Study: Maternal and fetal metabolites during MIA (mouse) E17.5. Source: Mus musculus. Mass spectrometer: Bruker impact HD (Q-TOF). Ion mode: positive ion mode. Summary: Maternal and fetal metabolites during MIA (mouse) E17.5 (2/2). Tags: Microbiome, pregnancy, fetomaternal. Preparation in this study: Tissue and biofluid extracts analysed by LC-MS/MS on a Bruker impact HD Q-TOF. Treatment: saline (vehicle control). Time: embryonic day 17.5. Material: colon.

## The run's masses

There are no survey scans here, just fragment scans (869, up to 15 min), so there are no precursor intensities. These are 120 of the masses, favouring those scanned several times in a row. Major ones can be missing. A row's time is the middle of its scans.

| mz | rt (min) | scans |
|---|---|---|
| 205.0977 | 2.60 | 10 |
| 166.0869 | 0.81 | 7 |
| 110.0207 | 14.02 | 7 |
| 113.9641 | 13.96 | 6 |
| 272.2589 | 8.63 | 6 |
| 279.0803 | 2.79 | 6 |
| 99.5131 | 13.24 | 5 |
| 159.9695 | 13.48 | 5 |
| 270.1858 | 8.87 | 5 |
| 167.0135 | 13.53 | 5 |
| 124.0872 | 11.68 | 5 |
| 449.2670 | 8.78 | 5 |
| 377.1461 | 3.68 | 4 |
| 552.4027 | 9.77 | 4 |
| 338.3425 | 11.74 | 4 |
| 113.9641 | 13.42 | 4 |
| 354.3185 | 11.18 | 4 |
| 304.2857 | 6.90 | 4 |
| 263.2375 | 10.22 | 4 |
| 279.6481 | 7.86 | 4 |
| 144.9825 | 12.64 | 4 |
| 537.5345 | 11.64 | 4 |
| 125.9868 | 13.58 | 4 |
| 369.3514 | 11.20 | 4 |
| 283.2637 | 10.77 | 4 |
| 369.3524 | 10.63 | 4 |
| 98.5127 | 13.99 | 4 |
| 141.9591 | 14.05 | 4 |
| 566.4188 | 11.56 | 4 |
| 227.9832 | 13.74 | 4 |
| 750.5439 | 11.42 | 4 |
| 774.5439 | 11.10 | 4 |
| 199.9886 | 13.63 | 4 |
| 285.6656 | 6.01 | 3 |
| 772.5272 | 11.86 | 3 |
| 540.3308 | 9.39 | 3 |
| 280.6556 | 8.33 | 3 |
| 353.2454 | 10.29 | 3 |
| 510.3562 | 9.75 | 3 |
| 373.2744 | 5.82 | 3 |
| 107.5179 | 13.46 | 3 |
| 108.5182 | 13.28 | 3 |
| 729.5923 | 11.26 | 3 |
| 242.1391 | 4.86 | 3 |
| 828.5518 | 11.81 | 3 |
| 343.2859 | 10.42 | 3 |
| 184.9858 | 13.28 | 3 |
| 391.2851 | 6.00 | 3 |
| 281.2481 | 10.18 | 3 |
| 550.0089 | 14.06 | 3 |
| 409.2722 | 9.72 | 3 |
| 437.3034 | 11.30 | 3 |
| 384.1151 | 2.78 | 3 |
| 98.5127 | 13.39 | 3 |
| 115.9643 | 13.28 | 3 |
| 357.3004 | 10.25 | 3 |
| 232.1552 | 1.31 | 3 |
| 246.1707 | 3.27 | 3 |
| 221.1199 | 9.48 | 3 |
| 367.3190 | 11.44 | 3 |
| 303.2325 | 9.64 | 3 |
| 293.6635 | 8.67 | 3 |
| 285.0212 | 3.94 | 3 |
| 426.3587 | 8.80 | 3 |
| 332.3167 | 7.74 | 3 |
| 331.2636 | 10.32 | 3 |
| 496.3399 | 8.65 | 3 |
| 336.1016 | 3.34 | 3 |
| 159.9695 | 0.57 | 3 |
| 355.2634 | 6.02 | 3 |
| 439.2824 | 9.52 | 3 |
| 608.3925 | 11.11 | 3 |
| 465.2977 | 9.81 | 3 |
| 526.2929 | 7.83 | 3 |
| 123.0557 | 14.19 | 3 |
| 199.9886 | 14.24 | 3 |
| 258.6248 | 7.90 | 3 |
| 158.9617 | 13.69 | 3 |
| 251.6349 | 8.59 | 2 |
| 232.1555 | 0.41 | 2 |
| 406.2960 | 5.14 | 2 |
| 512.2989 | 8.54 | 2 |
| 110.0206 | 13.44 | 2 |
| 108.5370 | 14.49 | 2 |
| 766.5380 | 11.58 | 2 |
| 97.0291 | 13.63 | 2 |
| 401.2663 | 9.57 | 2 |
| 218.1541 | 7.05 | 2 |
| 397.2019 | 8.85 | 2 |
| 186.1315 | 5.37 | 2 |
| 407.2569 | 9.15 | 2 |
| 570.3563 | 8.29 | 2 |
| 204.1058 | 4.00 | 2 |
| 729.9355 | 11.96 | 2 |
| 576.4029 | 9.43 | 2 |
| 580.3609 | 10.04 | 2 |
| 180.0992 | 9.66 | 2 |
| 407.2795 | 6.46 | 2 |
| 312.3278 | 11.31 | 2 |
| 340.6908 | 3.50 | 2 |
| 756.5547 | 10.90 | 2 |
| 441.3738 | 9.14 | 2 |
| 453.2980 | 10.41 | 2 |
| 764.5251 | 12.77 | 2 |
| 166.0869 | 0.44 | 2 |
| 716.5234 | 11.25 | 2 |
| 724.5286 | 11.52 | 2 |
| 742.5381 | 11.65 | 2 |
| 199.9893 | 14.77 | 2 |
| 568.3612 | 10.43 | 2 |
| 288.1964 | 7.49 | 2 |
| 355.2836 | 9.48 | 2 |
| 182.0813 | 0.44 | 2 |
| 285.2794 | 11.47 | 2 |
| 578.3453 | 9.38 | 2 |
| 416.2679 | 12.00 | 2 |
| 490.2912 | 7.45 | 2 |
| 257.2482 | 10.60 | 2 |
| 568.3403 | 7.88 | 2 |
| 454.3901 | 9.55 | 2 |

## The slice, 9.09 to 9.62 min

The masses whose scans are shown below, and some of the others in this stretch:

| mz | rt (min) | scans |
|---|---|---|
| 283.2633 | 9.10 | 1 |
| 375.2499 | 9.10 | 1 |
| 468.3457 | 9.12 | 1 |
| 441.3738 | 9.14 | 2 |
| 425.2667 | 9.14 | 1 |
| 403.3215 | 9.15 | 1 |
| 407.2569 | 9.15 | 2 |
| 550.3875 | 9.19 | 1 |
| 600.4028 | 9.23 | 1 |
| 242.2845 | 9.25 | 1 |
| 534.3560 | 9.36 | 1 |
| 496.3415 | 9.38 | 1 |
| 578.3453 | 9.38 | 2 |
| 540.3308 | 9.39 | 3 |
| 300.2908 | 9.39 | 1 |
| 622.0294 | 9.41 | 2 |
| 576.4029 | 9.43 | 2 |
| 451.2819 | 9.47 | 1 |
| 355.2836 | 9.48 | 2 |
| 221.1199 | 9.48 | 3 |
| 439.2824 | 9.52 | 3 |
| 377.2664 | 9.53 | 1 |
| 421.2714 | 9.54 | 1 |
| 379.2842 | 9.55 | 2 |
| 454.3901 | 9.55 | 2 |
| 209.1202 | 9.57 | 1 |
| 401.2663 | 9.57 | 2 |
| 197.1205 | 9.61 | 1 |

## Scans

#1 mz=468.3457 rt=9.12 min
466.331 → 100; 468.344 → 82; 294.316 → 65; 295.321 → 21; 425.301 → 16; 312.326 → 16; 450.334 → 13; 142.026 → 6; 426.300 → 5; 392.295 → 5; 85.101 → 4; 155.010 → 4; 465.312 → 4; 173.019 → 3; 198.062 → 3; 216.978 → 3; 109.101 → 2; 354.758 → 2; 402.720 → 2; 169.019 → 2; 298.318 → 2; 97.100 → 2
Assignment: Fragments: 450.334 C23H49NO5P+, 426.300 C20H45NO6P+, 392.295 C20H43NO4P+, 312.326 C20H42NO+, 294.316 C20H40N+, 142.026 C2H9NO4P+. Composition C23H51NO6P+; not identified further.

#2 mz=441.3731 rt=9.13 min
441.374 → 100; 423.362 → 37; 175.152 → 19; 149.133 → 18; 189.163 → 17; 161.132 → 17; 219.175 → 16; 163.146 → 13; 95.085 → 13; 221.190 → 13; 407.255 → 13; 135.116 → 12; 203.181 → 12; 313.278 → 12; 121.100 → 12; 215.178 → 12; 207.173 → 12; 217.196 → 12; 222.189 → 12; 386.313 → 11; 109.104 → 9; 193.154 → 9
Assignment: Losses from the precursor: H2O to 423.362. Composition C30H49O2+; not identified further.

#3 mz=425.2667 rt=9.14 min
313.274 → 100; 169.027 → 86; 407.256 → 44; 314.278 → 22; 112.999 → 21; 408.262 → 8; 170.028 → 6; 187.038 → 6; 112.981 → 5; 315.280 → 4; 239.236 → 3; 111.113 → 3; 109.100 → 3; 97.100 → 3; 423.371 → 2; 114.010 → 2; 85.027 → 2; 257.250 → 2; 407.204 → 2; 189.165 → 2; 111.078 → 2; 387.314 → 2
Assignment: [M+H]+ of C20H41O7P; a weak lead is CCCCCCCCCCCCCCCC(=O)OCC(O)COP(=O)(O)OC or something close to it. (p = 0.62) Class: Glycerophospholipids. A better scan would help confirm this.

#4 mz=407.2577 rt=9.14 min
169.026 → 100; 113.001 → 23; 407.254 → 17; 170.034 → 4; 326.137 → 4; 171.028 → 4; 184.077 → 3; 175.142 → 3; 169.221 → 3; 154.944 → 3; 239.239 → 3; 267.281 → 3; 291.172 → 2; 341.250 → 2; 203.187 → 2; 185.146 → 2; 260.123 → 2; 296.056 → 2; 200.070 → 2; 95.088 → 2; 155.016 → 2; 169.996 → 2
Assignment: Comes out with scan 3, and the two masses fit one molecule, C20H41O7P, as [M+H]+ there and [M+H-H2O]+ here. That would make the ion C20H40O6P+.
Structure candidates, most likely first: 11% CCCCCCCCCCCCCCCC(=O)OCC1COP(=O)(OC)O1 as [M+H]+ (in silico); 6% CCCCCCCCCCCCCCCC(=O)OCC(O)COP(=O)(O)OC as [M+H-H2O]+; 83% none of these

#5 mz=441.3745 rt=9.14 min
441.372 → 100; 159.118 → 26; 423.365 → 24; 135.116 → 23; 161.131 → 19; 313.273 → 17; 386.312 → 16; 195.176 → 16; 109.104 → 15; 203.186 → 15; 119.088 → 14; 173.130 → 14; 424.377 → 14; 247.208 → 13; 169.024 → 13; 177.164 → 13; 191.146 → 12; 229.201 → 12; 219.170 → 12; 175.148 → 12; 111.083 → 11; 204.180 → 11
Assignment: Losses from the precursor: H2O to 423.365. Peaks explained: 423.365 C30H47O+, 159.118 C12H15+. Composition C30H49O2+; not identified further.

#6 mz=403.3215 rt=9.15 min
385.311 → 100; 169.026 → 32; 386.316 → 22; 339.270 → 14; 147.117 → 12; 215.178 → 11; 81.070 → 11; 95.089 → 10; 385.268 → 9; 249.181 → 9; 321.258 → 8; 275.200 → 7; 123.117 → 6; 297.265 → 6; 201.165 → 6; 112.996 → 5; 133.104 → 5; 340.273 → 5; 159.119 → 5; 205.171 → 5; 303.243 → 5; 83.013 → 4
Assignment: Losses from the precursor: H2O to 385.311. Tentative composition C26H43O3+. A better scan would help confirm this. (p = 0.89)

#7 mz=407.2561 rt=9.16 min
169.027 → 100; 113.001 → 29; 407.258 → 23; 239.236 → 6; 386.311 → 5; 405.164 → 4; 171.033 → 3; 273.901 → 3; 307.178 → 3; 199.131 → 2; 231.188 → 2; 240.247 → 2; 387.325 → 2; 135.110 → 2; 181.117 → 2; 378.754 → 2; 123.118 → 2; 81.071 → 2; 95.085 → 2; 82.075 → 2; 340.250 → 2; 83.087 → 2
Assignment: Comes out with scan 3, and the two masses fit one molecule, C20H41O7P, as [M+H]+ there and [M+H-H2O]+ here. So this ion is probably C20H40O6P+.

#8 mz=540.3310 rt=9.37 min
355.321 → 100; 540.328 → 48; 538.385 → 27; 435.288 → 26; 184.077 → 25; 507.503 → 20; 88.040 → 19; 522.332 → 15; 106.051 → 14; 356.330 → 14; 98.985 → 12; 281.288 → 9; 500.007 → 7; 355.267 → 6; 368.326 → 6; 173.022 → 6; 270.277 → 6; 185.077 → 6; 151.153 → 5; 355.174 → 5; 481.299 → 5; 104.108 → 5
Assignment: Peaks explained: 435.288 C22H44O6P+, 355.321 C22H43O3+, 184.077 C12H10NO+, 88.040 C3H6NO2+. Probably LPS 19:0, C25H50NO9P, as [M+H]+. (p = 0.76)

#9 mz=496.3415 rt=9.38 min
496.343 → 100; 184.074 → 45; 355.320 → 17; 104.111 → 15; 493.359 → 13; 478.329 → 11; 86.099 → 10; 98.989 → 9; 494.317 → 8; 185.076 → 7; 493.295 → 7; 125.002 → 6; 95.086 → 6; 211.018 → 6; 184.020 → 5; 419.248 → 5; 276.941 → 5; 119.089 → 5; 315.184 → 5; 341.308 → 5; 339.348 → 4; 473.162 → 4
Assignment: Composition C24H51NO7P+; not identified further.

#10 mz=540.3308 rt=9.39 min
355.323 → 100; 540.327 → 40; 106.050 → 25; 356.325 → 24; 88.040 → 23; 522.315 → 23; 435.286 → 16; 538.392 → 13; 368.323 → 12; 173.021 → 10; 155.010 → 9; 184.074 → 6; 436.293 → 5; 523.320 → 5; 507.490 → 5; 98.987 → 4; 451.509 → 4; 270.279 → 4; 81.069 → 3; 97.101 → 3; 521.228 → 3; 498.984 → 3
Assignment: Probably LPS 19:0, C25H50NO9P, as [M+H]+. (p = 0.84)

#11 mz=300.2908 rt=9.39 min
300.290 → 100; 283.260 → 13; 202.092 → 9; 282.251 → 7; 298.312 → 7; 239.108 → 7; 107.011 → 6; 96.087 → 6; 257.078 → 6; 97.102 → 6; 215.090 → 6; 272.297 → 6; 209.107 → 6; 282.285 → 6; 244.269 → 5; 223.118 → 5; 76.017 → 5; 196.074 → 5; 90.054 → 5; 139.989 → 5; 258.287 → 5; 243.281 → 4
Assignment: Losses from the precursor: CO to 272.297. Fragment formulas: 272.297 C17H38NO+, 97.102 C7H13+. Composition C18H38NO2+; not identified further.

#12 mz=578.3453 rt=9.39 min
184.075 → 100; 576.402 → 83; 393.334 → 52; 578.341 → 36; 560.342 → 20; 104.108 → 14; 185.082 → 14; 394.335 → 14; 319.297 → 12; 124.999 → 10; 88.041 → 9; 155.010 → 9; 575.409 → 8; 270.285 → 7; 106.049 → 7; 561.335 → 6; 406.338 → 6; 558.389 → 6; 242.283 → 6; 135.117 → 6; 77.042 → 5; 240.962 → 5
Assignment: Assigned product ions: 185.082 C9H13O4+, 184.075 C5H15NO4P+, 104.108 C5H14NO+. A weak lead: LPS 22:2, C28H52NO9P, [M+H]+.

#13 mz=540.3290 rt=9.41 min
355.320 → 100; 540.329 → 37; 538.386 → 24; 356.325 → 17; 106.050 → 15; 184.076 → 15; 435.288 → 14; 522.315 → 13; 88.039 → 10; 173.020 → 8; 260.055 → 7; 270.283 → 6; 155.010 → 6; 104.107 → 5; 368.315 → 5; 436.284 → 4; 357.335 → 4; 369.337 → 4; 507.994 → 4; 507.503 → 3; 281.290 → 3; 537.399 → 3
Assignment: Composition C25H51NO9P+; not identified further. A better scan would help confirm this.

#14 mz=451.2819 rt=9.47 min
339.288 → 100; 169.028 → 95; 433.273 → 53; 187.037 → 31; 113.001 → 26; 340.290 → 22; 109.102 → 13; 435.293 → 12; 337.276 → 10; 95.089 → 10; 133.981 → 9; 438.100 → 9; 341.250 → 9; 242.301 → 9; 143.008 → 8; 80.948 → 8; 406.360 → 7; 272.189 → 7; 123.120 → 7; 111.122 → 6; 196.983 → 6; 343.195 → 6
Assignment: Losses from the precursor: H2O to 433.273. Tentative composition C22H44O7P+. (p = 0.61)

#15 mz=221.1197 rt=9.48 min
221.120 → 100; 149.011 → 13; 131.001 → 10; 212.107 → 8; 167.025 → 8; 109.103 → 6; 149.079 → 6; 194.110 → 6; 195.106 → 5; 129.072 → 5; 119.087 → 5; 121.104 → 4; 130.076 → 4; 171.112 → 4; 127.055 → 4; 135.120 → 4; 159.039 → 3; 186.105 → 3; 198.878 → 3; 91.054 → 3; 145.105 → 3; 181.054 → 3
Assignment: Losses from the precursor: HCN to 194.110, C3H2O3 to 135.120. By mass alone: 119.087 C9H11+.

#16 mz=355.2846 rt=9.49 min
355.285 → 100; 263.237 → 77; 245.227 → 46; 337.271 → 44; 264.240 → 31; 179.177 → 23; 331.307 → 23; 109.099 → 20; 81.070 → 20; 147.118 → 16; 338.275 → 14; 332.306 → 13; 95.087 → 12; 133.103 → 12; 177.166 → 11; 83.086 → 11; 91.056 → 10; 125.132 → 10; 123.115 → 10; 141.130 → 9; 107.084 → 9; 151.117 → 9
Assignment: Peaks explained: 263.237 C18H31O+, 245.227 C18H29+, 81.070 C6H9+. Composition C21H39O4+; not identified further.

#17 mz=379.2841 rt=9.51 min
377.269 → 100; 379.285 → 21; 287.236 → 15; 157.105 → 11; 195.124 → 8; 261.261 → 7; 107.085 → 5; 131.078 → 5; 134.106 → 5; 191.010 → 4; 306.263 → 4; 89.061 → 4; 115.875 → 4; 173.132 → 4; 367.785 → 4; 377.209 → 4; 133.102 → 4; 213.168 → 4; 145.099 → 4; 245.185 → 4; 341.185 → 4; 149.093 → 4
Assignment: Tentative composition C23H39O4+.

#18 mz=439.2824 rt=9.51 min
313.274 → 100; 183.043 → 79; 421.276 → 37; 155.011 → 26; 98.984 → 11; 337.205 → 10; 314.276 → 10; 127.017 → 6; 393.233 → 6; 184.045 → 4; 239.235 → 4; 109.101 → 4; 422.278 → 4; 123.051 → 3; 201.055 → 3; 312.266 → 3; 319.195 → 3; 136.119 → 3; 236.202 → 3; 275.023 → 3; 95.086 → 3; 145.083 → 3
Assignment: [M+H]+ of C21H43O7P; a weak lead is CCCCCCCCCCCCCCCC(=O)OCC(O)COP(=O)(O)OCC or something close to it. (p = 0.52). Class: Glycerophospholipids.
Structure candidates for C21H43O7P [M+H]+, most likely first: 41% CCCCCCCCCCCCCCCC(=O)OCC(O)COP(=O)(O)OCC; 9% CCCCCCCCCCCCCCCC(=O)OCC(O)COP(=O)(OC)OC; 50% none of these

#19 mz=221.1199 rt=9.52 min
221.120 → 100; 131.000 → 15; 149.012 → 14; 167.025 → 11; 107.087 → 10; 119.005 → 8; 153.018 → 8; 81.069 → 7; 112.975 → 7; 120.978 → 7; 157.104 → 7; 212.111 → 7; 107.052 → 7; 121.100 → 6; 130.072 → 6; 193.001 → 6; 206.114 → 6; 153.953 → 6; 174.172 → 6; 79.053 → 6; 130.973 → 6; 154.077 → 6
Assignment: Losses from the precursor: CH2O2 + H2O to 157.104.

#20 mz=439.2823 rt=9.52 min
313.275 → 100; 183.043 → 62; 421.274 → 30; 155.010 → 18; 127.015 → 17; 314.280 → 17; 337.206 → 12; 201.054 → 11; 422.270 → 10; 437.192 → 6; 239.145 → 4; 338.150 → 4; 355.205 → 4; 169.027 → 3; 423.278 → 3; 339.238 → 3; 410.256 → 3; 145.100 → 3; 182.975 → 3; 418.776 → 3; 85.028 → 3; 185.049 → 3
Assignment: [M+H]+ of C21H43O7P; a weak lead is CCCCCCCCCCCCCCCC(=O)OCC(O)COP(=O)(O)OCC or something close to it. (p = 0.52). Class: Glycerophospholipids.
Structure candidates for C21H43O7P [M+H]+, most likely first: 41% CCCCCCCCCCCCCCCC(=O)OCC(O)COP(=O)(O)OCC; 9% CCCCCCCCCCCCCCCC(=O)OCC(O)COP(=O)(OC)OC; 50% none of these

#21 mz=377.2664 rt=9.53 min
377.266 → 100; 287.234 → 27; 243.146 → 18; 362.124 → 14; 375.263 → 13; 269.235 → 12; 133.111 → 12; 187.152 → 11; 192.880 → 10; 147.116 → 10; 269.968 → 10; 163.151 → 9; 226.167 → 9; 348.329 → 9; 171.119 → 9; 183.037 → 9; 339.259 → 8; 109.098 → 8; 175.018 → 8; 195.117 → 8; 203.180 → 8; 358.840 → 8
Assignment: Composition C21H38NaO4+; not identified further. Another ion of the same compound would help confirm this.

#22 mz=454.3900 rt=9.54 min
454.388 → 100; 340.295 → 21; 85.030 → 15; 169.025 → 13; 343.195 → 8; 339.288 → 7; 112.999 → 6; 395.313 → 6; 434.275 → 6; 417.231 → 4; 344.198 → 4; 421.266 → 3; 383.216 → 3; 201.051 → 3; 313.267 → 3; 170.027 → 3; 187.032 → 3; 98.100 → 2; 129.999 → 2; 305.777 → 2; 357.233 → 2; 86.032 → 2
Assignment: Composition C27H52NO4+; not identified further. A better scan would help confirm this.

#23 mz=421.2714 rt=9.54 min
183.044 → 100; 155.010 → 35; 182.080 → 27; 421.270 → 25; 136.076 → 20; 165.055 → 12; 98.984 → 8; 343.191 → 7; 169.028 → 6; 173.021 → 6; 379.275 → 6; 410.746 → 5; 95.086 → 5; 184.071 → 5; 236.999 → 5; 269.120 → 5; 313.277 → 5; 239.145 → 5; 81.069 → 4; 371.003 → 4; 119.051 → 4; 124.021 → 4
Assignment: Appears at about the same time as scan 18, and together they fit one molecule, C21H43O7P, as [M+H]+ there and [M+H-H2O]+ here. That would make the ion C21H42O6P+.

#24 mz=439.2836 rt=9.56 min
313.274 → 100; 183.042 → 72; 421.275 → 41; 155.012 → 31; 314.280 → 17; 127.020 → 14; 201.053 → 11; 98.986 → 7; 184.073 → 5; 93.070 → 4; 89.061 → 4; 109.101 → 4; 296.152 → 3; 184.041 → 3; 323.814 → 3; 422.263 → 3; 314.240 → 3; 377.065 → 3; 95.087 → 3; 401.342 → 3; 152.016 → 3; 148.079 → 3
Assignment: Losses from the precursor: H2O to 421.275. [M+H]+ of C21H43O7P; a weak lead is CCCCCCCCCCCCCCCC(=O)OCC(O)COP(=O)(O)OCC or something close to it. (p = 0.52). Class: Glycerophospholipids.
Structure candidates for C21H43O7P [M+H]+, most likely first: 41% CCCCCCCCCCCCCCCC(=O)OCC(O)COP(=O)(O)OCC; 9% CCCCCCCCCCCCCCCC(=O)OCC(O)COP(=O)(OC)OC; 50% none of these

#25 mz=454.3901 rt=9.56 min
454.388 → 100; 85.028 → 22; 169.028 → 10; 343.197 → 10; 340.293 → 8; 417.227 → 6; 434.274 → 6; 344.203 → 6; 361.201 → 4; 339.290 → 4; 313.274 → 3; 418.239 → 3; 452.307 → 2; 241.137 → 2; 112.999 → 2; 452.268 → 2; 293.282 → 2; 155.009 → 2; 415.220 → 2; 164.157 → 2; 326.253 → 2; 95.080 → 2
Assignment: Assigned product ions: 339.290 C21H39O3+, 85.028 C4H5O2+. Tentative composition C27H52NO4+.

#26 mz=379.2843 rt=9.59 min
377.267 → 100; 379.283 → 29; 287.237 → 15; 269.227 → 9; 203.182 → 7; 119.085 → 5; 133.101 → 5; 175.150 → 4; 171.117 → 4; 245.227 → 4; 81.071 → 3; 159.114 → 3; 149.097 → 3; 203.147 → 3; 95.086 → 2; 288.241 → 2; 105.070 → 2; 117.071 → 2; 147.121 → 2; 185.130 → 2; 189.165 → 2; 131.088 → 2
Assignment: Composition C23H39O4+; not identified further.

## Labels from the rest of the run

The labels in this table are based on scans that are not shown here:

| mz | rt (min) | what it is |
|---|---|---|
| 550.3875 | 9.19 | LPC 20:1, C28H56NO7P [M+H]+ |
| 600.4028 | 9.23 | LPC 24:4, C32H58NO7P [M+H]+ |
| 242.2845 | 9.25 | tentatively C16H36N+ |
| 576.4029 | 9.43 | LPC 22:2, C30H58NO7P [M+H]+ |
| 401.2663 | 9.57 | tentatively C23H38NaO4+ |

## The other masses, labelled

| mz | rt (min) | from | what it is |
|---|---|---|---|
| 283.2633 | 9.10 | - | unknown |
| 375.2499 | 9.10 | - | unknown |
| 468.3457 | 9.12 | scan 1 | probably C23H51NO6P+ |
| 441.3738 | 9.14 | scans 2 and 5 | probably C30H49O2+ |
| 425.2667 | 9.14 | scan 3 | tentatively CCCCCCCCCCCCCCCC(=O)OCC(O)COP(=O)(O)OC or an isomer, C20H41O7P [M+H]+ |
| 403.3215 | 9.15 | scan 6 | tentatively C26H43O3+ |
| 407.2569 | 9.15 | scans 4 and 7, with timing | probably [M+H-H2O]+ of the molecule that gives 425.2667 (tentatively CCCCCCCCCCCCCCCC(=O)OCC(O)COP(=O)(O)OC or an isomer) |
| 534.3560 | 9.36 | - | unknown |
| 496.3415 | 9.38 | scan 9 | probably C24H51NO7P+ |
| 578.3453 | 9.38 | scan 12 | tentatively LPS 22:2, C28H52NO9P [M+H]+ |
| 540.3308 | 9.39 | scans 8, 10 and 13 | likely LPS 19:0, C25H50NO9P [M+H]+ |
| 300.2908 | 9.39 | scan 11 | probably C18H38NO2+ |
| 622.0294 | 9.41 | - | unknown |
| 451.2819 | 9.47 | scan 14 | tentatively C22H44O7P+ |
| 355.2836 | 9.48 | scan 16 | probably C21H39O4+ |
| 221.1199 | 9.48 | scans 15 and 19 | unknown |
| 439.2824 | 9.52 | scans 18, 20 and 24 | tentatively CCCCCCCCCCCCCCCC(=O)OCC(O)COP(=O)(O)OCC or an isomer, C21H43O7P [M+H]+ |
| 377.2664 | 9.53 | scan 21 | probably C21H38NaO4+ |
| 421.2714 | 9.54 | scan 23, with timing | probably [M+H-H2O]+ of the molecule that gives 439.2824 (tentatively CCCCCCCCCCCCCCCC(=O)OCC(O)COP(=O)(O)OCC or an isomer) |
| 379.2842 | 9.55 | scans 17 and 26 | tentatively C23H39O4+ |
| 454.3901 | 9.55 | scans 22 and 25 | probably C27H52NO4+ |
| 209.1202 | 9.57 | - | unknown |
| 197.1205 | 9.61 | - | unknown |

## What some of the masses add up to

- At 9.14 min, 2 masses probably come from one molecule, tentatively CCCCCCCCCCCCCCCC(=O)OCC(O)COP(=O)(O)OC or an isomer (C20H41O7P): 425.2667 [M+H]+ and 407.2569 [M+H-H2O]+.
- At 9.52 min, 2 masses probably come from one molecule, tentatively CCCCCCCCCCCCCCCC(=O)OCC(O)COP(=O)(O)OCC or an isomer (C21H43O7P): 439.2824 [M+H]+ and 421.2714 [M+H-H2O]+.